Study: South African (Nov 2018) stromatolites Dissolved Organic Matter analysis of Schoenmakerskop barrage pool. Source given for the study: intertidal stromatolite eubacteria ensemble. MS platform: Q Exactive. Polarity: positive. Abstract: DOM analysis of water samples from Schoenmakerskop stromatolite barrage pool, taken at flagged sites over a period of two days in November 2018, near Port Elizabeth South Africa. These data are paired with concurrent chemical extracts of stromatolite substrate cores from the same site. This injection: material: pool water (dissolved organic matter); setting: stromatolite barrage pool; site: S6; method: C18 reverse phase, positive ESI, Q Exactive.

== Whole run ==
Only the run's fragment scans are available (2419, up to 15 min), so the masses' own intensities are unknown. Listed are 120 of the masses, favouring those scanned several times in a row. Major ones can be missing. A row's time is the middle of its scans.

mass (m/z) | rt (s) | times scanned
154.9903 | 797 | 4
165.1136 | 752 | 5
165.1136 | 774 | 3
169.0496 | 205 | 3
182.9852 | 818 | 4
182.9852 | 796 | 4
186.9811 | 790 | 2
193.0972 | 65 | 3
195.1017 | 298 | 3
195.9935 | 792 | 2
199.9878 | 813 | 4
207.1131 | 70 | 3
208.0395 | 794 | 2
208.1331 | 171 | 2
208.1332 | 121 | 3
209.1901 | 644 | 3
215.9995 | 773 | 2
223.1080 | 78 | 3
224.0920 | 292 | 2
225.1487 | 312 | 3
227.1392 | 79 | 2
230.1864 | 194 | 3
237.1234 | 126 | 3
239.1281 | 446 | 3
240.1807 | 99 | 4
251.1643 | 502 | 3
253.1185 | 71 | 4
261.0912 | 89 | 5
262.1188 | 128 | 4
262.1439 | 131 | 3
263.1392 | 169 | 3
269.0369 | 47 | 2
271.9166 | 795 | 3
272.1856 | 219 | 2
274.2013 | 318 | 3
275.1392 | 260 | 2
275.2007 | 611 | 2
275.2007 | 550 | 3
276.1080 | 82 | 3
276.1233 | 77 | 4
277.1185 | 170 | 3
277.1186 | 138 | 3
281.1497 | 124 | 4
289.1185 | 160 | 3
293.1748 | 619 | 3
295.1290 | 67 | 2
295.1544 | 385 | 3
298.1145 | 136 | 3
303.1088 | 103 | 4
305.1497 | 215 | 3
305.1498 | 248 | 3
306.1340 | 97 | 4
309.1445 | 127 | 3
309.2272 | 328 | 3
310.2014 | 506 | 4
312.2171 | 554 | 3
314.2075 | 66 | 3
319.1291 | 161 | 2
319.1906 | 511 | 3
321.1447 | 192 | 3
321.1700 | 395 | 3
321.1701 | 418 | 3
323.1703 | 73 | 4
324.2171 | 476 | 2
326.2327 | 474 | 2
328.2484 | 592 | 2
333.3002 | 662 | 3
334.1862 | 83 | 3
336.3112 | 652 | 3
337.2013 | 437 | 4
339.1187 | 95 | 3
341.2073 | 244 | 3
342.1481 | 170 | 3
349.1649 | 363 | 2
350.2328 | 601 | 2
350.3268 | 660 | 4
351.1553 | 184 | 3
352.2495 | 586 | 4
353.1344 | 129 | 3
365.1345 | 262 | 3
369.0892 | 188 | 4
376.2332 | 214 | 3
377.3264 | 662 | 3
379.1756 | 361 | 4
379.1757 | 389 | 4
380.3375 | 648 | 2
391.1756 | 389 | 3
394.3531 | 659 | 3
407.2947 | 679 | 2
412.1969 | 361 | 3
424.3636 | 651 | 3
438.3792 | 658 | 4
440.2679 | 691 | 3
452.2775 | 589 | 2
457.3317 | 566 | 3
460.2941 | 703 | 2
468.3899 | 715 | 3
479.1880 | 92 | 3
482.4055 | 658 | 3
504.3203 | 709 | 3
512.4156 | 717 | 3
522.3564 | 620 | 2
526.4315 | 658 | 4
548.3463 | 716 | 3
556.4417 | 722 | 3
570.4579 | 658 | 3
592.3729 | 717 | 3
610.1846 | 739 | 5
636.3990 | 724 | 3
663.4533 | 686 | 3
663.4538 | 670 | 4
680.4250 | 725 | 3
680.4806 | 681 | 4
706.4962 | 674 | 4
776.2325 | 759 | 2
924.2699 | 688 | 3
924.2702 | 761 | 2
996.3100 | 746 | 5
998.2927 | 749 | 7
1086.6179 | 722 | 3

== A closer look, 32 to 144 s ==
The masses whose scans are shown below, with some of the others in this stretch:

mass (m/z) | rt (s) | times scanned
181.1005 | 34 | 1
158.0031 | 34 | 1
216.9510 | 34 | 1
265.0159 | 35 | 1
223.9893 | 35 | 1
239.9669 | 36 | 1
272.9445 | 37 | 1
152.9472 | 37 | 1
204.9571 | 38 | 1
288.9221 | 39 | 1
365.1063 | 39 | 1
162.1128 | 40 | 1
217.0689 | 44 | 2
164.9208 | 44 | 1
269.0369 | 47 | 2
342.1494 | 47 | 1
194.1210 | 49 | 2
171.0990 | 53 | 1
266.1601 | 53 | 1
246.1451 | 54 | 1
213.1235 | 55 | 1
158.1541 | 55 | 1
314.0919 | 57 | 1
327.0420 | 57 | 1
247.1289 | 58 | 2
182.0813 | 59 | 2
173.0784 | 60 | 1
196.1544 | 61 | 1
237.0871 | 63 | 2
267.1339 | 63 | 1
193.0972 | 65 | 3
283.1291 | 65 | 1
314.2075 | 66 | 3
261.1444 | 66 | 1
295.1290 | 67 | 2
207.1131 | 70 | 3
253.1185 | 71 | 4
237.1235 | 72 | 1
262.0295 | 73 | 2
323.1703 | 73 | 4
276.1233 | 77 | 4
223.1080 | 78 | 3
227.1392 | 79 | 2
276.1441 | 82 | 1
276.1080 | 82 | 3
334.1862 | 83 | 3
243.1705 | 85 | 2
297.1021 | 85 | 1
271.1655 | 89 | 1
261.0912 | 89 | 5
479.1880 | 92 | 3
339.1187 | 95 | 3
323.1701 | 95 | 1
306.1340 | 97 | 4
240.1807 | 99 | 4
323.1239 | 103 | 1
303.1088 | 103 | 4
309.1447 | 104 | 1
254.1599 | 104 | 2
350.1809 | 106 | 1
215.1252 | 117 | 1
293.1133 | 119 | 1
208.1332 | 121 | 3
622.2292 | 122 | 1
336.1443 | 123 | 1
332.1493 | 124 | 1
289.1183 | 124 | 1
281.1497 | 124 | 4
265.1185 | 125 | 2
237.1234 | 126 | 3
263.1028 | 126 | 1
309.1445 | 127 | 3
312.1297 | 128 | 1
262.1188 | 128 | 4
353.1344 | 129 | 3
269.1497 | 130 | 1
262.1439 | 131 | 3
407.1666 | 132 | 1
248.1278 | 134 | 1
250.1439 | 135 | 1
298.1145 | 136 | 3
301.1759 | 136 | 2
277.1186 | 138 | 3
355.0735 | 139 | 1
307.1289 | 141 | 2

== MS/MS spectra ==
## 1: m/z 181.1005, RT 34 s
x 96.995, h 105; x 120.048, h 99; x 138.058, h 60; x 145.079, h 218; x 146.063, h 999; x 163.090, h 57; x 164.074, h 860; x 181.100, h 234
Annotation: Fragment formulas: 164.074 C6H14NO2S+, 146.063 C6H12NOS+. Ion C6H17N2O2S+, likely [M+H]+ of C6H16N2O2S; structure open. Estimated probability 0.77.

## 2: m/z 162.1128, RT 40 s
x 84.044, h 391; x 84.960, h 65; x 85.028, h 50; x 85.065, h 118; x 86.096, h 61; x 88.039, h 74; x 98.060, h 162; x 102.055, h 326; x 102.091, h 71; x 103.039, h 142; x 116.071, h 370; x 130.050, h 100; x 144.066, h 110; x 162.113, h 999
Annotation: Fragment formulas: 116.071 C5H10NO2+, 84.044 C4H6NO+. Ion formula C7H16NO3+; adduct and structure open. Estimated probability 0.98.

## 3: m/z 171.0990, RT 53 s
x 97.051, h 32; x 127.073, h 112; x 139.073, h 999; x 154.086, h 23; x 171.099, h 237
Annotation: Ion C5H11N6O+, likely [M+H]+ of C5H10N6O; structure open. Estimated probability 1.00. Likely class: Triazines.
Possible structures for C5H10N6O [M+H]+ (probability):
2-N-(methoxymethyl)-1,3,5-triazine-2,4,6-triamine, COCNc1nc(N)nc(N)n1: 0.46
not listed: 0.54

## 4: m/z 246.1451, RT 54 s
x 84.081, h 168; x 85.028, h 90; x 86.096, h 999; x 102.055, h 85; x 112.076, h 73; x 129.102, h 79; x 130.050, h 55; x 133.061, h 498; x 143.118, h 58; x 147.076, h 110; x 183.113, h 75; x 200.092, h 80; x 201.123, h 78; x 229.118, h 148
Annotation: Ion C10H20N3O4+, likely [M+H]+ of C10H19N3O4; structure open. Estimated probability 0.99. Likely class: Carboxylic acids and derivatives.

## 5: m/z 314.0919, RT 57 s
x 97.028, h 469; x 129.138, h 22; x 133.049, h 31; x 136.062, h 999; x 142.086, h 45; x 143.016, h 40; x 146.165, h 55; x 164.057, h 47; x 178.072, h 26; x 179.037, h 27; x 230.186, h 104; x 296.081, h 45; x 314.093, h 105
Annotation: Assigned product ions: 178.072 C7H8N5O+, 164.057 C6H6N5O+, 143.016 C6H7O2S+, 136.062 C5H6N5+, 97.028 C5H5O2+. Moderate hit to 5'-Deoxy-5'-(methylsulfinyl)adenosine, CS(=O)CC1OC(n2cnc3c(N)ncnc32)C(O)C1O; C11H15N5O4S as [M+H]+. The formula is firmer than the structure.

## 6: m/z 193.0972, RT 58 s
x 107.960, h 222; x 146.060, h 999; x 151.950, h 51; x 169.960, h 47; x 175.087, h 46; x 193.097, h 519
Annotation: Ion formula C10H13N2O2+; adduct and structure open. Estimated probability 0.99.

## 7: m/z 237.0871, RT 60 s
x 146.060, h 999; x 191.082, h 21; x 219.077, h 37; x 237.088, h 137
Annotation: Ion formula C11H13N2O4+; adduct and structure open. Estimated probability 0.99.
Possible structures for C11H12N2O4 [M+H]+ (probability):
3-(3-hydroxy-2-oxo-2,3-dihydro-1H-indol-3-yl)-alanine, NC(CC1(O)C(=O)Nc2ccccc21)C(=O)O: 0.34
O=C(O)C(Cc1c[nH]c2ccc(O)cc12)NO: 0.06
Formylkynurenine, NC(CC(=O)c1ccccc1NC=O)C(=O)O: 0.04
not listed: 0.56

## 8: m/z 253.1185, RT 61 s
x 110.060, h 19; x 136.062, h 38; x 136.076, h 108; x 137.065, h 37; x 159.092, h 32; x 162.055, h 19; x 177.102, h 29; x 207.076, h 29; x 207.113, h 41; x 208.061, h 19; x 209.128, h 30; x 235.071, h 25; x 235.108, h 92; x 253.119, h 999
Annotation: Fragment formulas: 235.108 C12H15N2O3+, 136.076 C8H10NO+. Ion formula C12H17N2O4+; adduct and structure open. Estimated probability 0.99.

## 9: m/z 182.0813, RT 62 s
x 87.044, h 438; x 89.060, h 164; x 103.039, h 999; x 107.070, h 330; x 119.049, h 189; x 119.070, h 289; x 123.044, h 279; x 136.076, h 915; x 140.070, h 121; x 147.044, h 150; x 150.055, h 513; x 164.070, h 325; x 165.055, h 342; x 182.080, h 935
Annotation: Ion formula C9H12NO3+; adduct and structure open. Estimated probability 1.00.

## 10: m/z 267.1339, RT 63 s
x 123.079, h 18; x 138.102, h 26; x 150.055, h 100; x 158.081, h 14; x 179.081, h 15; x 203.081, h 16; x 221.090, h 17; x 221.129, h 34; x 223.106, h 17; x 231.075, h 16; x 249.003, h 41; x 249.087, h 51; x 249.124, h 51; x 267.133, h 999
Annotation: Peaks explained: 249.124 C13H17N2O3+, 150.055 C8H8NO2+. Ion formula C13H19N2O4+; adduct and structure open. Estimated probability 0.94.

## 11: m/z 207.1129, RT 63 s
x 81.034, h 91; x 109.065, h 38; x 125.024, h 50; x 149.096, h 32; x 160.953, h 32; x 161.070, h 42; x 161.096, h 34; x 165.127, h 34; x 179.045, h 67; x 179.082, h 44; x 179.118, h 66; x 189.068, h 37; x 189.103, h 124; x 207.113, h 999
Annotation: Ion formula C11H15N2O2+; adduct and structure open. Estimated probability 0.98.

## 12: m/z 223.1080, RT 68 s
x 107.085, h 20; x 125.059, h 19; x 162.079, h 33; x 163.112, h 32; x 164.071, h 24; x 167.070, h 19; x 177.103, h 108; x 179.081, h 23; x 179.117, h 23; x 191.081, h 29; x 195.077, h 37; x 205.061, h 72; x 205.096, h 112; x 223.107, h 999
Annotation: Peaks explained: 205.096 C11H13N2O2+, 195.077 C9H11N2O3+, 177.103 C10H13N2O+. Ion formula C11H15N2O3+; adduct and structure open. Estimated probability 0.97.

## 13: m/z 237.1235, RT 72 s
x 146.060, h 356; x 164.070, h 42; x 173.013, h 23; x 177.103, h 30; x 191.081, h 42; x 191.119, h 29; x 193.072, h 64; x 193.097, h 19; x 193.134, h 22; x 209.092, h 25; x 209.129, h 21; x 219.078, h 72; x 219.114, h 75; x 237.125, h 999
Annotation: Ion formula C12H17N2O3+; adduct and structure open. Estimated probability 0.99.

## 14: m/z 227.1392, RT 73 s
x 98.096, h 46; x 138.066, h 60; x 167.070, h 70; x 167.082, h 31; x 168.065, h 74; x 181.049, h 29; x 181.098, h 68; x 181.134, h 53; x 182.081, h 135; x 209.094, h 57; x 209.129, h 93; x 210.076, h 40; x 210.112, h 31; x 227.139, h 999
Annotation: Assigned product ions: 209.129 C11H17N2O2+, 182.081 C9H12NO3+. Ion formula C11H19N2O3+; adduct and structure open. Estimated probability 0.98.

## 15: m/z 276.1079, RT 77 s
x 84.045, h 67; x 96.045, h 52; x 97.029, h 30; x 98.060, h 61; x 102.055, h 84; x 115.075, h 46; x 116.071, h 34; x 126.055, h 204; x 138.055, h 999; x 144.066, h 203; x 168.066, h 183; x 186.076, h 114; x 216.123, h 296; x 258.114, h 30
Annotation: Assigned ions: 138.055 C7H8NO2+, 126.055 C6H8NO2+. Ion formula C11H18NO7+; adduct and structure open. Estimated probability 1.00. Likely class: Organooxygen compounds.

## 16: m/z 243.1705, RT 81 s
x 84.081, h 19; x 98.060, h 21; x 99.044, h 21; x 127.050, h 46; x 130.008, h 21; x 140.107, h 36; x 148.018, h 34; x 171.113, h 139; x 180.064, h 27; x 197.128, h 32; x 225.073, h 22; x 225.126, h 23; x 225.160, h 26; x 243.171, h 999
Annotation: Ion formula C12H23N2O3+; adduct and structure open. Estimated probability 0.98.

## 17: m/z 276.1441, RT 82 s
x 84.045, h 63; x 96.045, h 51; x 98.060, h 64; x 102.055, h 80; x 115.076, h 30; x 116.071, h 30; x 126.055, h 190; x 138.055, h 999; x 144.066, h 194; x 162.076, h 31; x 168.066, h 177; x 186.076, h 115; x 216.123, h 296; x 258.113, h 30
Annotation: Assigned ions: 216.123 C10H18NO4+, 186.076 C8H12NO4+, 144.066 C6H10NO3+, 138.055 C7H8NO2+, 126.055 C6H8NO2+, 102.055 C4H8NO2+. Ion formula C12H22NO6+; adduct and structure open. Estimated probability 0.99.

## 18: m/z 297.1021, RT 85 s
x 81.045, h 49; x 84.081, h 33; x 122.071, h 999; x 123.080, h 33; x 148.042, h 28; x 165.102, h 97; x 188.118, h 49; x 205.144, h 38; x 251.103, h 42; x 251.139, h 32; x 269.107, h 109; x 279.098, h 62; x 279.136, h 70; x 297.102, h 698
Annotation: Fragment formulas: 269.107 C11H17N4O2S+, 122.071 C6H8N3+. Ion formula C12H17N4O3S+; adduct and structure open. Estimated probability 0.98. Likely class: Diazines.

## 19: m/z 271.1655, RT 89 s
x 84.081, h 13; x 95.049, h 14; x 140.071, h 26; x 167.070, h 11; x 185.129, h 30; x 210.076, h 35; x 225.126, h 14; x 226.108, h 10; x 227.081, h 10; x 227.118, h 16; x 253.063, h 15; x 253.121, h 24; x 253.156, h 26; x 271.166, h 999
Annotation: Losses from the precursor: H2O to 253.156, C2H7N to 226.108. Ion C13H23N2O4+, likely [M+H]+ of C13H22N2O4; structure open. A better scan would help confirm this. Estimated probability 0.75.

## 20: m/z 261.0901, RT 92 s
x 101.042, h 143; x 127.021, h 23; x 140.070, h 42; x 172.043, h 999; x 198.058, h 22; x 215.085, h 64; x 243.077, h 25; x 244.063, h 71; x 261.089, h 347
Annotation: Ion C10H17N2O4S+, likely [M+H]+ of C10H16N2O4S; structure open. Estimated probability 0.93. Likely class: Carboxylic acids and derivatives.

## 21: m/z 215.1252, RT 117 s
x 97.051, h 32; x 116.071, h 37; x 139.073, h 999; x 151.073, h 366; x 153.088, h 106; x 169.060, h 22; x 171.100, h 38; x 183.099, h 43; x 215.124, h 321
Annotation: [M+H]+ of C7H14N6O2; a weak lead is 2-N,4-N-bis(methoxymethyl)-1,3,5-triazine-2,4,6-triamine, COCNc1nc(N)nc(NCOC)n1 or something close to it. Estimated probability 0.51.

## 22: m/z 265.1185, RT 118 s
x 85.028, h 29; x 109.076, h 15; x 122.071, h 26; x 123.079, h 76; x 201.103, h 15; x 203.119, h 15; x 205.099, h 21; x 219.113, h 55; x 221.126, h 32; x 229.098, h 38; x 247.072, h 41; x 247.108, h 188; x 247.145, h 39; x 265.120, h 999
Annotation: Losses from the precursor: H2O to 247.108, 2 H2O to 229.098, CH2O2 to 219.113. Ion C13H17N2O4+, likely [M+H]+ of C13H16N2O4; structure open. Estimated probability 0.73.

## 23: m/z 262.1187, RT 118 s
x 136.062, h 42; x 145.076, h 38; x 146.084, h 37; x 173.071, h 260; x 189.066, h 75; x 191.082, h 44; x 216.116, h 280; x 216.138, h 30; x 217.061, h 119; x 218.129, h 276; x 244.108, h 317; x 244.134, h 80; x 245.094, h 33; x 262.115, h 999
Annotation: Losses from the precursor: H2O to 244.108, CO2 to 218.129, C2H7N to 217.061. Assigned product ions: 244.108 C13H14N3O2+, 218.129 C12H16N3O+, 217.061 C11H9N2O3+, 173.071 C10H9N2O+. Ion C13H16N3O3+, likely [M+H]+ of C13H15N3O3; structure open. Estimated probability 0.79.

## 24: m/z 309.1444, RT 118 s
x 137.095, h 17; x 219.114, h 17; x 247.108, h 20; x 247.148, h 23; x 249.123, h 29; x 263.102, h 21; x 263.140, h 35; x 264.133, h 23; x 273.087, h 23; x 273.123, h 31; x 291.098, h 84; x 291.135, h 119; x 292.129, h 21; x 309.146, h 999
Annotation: Losses from the precursor: 2 H2O to 273.123, CH2O2 to 263.140, C2H6O to 263.102, C2H4O2 to 249.123. Formula: undetermined. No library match.

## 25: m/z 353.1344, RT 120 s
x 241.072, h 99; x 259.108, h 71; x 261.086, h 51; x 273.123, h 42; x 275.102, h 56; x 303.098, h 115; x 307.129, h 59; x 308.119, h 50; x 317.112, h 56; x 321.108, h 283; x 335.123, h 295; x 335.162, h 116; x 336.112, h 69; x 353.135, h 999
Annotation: Losses from the precursor: H2O to 335.123, CH4O to 321.108, CH2O2 to 307.129. Ion C16H21N2O7+, likely [M+H]+ of C16H20N2O7; structure open. Estimated probability 0.77.

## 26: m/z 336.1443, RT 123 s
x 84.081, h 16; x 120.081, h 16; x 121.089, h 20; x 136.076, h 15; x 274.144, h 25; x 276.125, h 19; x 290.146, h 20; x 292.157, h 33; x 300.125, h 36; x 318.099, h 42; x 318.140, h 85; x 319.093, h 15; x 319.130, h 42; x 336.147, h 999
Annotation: Fragments with one fitting formula: 136.076 C8H10NO+, 120.081 C8H10N+, 84.081 C5H10N+. Often a marker: 136.076 (tyrosine immonium), 120.081 (phenylalanine immonium), 84.081 (lysine or pipecolate immonium); isomers are possible. Formula: undetermined. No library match.

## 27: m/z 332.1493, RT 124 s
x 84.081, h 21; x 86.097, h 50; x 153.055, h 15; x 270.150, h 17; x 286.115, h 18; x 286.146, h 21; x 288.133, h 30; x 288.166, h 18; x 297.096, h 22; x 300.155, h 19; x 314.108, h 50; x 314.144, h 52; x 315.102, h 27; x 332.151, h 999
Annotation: Tentative composition C18H22NO5+. A better scan would help confirm this.

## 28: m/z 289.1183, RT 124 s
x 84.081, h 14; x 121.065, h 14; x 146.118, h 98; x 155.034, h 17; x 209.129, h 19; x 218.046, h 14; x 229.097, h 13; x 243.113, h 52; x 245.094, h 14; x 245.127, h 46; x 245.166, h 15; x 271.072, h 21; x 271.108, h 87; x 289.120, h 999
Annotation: Losses from the precursor: H2O to 271.108, CH2O2 to 243.113, C2H4O2 to 229.097. Assigned ions: 271.108 C15H15N2O3+, 243.113 C14H15N2O2+, 155.034 C7H7O4+. Ion C15H17N2O4+, likely [M+H]+ of C15H16N2O4; structure open. Estimated probability 0.71.
Possible structures for C15H16N2O4 [M+H]+ (probability):
Apaziquone, Cn1c(C=CCO)c(CO)c2c1C(=O)C=C(N1CC1)C2=O: 0.36
not listed: 0.64

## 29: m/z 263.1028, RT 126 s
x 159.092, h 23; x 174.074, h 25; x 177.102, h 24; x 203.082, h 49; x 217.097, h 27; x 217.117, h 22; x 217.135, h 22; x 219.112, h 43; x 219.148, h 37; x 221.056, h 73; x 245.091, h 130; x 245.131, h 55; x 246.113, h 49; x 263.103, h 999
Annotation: Losses from the precursor: H2O to 245.091, C3H6 to 221.056, CO2 to 219.112, C2H4O2 to 203.082. Tentative composition C13H15N2O4+. Estimated probability 0.82.

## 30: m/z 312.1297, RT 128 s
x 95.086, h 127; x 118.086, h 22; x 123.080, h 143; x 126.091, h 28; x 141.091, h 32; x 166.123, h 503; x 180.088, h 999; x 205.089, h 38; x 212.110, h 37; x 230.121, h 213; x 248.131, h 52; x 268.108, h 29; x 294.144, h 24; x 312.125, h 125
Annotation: Losses from the precursor: C5H8O4 to 180.088. Fragments with one fitting formula: 95.086 C7H11+. Candidate ion formulas, none certain: C12H26NO4S2+, score 0.14. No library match.

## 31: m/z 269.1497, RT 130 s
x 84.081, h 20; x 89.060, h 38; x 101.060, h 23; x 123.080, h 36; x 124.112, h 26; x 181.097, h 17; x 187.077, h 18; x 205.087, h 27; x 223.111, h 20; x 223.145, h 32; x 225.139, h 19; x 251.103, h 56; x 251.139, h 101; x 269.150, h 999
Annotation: Losses from the precursor: H2O to 251.139, CH2O2 to 223.145. Tentative composition C13H21N2O4+. Estimated probability 0.65.

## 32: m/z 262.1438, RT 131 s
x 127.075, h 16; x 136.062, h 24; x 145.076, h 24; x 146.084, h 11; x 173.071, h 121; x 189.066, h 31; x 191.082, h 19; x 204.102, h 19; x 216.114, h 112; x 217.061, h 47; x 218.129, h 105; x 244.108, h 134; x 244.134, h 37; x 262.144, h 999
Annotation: Losses from the precursor: H2O to 244.134. Tentative composition C15H20NO3+.

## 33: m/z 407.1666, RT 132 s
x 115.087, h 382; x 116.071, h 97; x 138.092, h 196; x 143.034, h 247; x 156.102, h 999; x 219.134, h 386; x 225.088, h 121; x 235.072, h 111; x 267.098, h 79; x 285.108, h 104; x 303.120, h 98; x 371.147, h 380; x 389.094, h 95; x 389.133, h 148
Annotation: Assigned ions: 219.134 C9H19N2O4+, 156.102 C8H14NO2+, 115.087 C5H11N2O+. Ion C16H27N2O10+, likely [M+H]+ of C16H26N2O10; structure open. Estimated probability 0.78.

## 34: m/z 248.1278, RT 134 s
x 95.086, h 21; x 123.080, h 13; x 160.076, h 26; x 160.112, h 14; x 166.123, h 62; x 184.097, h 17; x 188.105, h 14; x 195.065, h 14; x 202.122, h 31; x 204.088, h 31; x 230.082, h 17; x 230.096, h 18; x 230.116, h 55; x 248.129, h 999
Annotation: Losses from the precursor: CH2O2 to 202.122, C2H4O2 to 188.105. Tentative composition C14H18NO3+. Estimated probability 0.79.

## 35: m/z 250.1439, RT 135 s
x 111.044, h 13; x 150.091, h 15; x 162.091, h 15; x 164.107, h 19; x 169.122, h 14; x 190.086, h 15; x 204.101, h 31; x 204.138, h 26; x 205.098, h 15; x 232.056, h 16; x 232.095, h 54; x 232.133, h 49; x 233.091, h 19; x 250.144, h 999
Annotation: Losses from the precursor: H2O to 232.133, CH2O2 to 204.138, C2H6O to 204.101. Ion formula C14H20NO3+; adduct and structure open. Estimated probability 0.98.

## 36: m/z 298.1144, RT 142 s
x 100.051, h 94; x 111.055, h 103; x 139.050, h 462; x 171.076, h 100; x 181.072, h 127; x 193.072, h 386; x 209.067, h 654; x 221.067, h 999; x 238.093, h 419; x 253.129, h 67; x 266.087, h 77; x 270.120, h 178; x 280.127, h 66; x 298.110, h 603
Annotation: Losses from the precursor: CO to 270.120, C2H4O2 to 238.093. Candidate ion formulas, none certain: C11H16N5O5+, score 0.83. The first would be C11H15N5O5 as [M+H]+. Under C11H16N5O5+: assigned ions: 221.067 C9H9N4O3+, 209.067 C8H9N4O3+. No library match.

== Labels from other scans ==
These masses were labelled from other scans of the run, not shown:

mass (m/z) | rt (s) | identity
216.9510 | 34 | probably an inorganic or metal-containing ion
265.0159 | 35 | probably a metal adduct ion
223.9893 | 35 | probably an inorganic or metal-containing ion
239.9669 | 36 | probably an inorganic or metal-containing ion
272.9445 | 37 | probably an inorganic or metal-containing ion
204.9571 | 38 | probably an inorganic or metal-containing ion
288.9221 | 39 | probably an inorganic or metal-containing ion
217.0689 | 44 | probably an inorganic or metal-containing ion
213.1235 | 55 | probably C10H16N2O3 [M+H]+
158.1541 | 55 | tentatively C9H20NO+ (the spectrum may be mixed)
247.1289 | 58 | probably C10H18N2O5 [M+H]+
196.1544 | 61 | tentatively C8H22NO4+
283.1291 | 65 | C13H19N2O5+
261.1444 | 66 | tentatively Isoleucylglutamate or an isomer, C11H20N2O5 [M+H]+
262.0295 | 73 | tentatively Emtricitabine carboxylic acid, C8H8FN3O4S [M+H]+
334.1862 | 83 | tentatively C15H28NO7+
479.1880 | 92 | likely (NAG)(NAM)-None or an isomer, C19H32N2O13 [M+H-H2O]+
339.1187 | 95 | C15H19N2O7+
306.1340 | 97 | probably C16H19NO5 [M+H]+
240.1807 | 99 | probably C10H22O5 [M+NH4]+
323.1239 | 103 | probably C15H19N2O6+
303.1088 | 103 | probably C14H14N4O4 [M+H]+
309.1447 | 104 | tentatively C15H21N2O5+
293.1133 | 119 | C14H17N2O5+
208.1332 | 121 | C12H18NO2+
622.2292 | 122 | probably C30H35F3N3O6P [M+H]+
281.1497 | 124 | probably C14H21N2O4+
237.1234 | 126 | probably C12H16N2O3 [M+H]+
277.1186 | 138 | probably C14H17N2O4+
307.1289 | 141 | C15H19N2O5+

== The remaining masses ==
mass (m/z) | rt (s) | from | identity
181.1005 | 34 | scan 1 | probably C6H16N2O2S [M+H]+
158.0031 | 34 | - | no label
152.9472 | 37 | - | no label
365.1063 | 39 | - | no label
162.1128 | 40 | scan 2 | C7H16NO3+
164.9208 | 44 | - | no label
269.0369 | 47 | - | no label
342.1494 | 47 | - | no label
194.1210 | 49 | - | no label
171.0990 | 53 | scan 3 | probably C5H10N6O [M+H]+
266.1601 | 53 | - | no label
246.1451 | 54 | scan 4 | probably C10H19N3O4 [M+H]+
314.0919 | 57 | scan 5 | tentatively 5'-Deoxy-5'-(methylsulfinyl)adenosine or an isomer, C11H15N5O4S [M+H]+
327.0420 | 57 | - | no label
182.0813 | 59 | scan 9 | C9H12NO3+
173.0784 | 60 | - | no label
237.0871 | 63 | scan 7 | C11H13N2O4+
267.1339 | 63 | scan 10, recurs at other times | C13H19N2O4+ (perhaps background, or a peak's tail)
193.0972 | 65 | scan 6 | C10H13N2O2+
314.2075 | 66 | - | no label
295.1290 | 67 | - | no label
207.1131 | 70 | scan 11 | C11H15N2O2+
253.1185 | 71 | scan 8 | C12H17N2O4+
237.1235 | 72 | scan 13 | C12H17N2O3+
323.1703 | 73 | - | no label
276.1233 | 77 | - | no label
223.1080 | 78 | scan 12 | C11H15N2O3+
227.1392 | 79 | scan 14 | C11H19N2O3+
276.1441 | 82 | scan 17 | C12H22NO6+
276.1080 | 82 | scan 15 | C11H18NO7+
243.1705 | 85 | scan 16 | C12H23N2O3+
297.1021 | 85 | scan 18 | C12H17N4O3S+
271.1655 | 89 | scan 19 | probably C13H22N2O4 [M+H]+
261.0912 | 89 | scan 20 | probably C10H16N2O4S [M+H]+
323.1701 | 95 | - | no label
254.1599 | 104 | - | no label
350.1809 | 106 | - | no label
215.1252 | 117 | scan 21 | tentatively 2-N,4-N-bis(methoxymethyl)-1,3,5-triazine-2,4,6-triamine or an isomer, C7H14N6O2 [M+H]+, usually a lab contaminant
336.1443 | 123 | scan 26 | no label
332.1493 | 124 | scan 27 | tentatively C18H22NO5+
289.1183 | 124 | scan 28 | probably C15H16N2O4 [M+H]+
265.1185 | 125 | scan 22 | probably C13H16N2O4 [M+H]+
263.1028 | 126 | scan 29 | tentatively C13H15N2O4+
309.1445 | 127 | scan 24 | no label
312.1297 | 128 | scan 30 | no label
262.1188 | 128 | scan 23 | probably C13H15N3O3 [M+H]+
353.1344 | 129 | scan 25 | probably C16H20N2O7 [M+H]+
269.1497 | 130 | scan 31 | tentatively C13H21N2O4+
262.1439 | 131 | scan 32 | tentatively C15H20NO3+
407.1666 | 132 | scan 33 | probably C16H26N2O10 [M+H]+
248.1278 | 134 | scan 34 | tentatively C14H18NO3+
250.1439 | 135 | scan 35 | C14H20NO3+
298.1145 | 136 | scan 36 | no label
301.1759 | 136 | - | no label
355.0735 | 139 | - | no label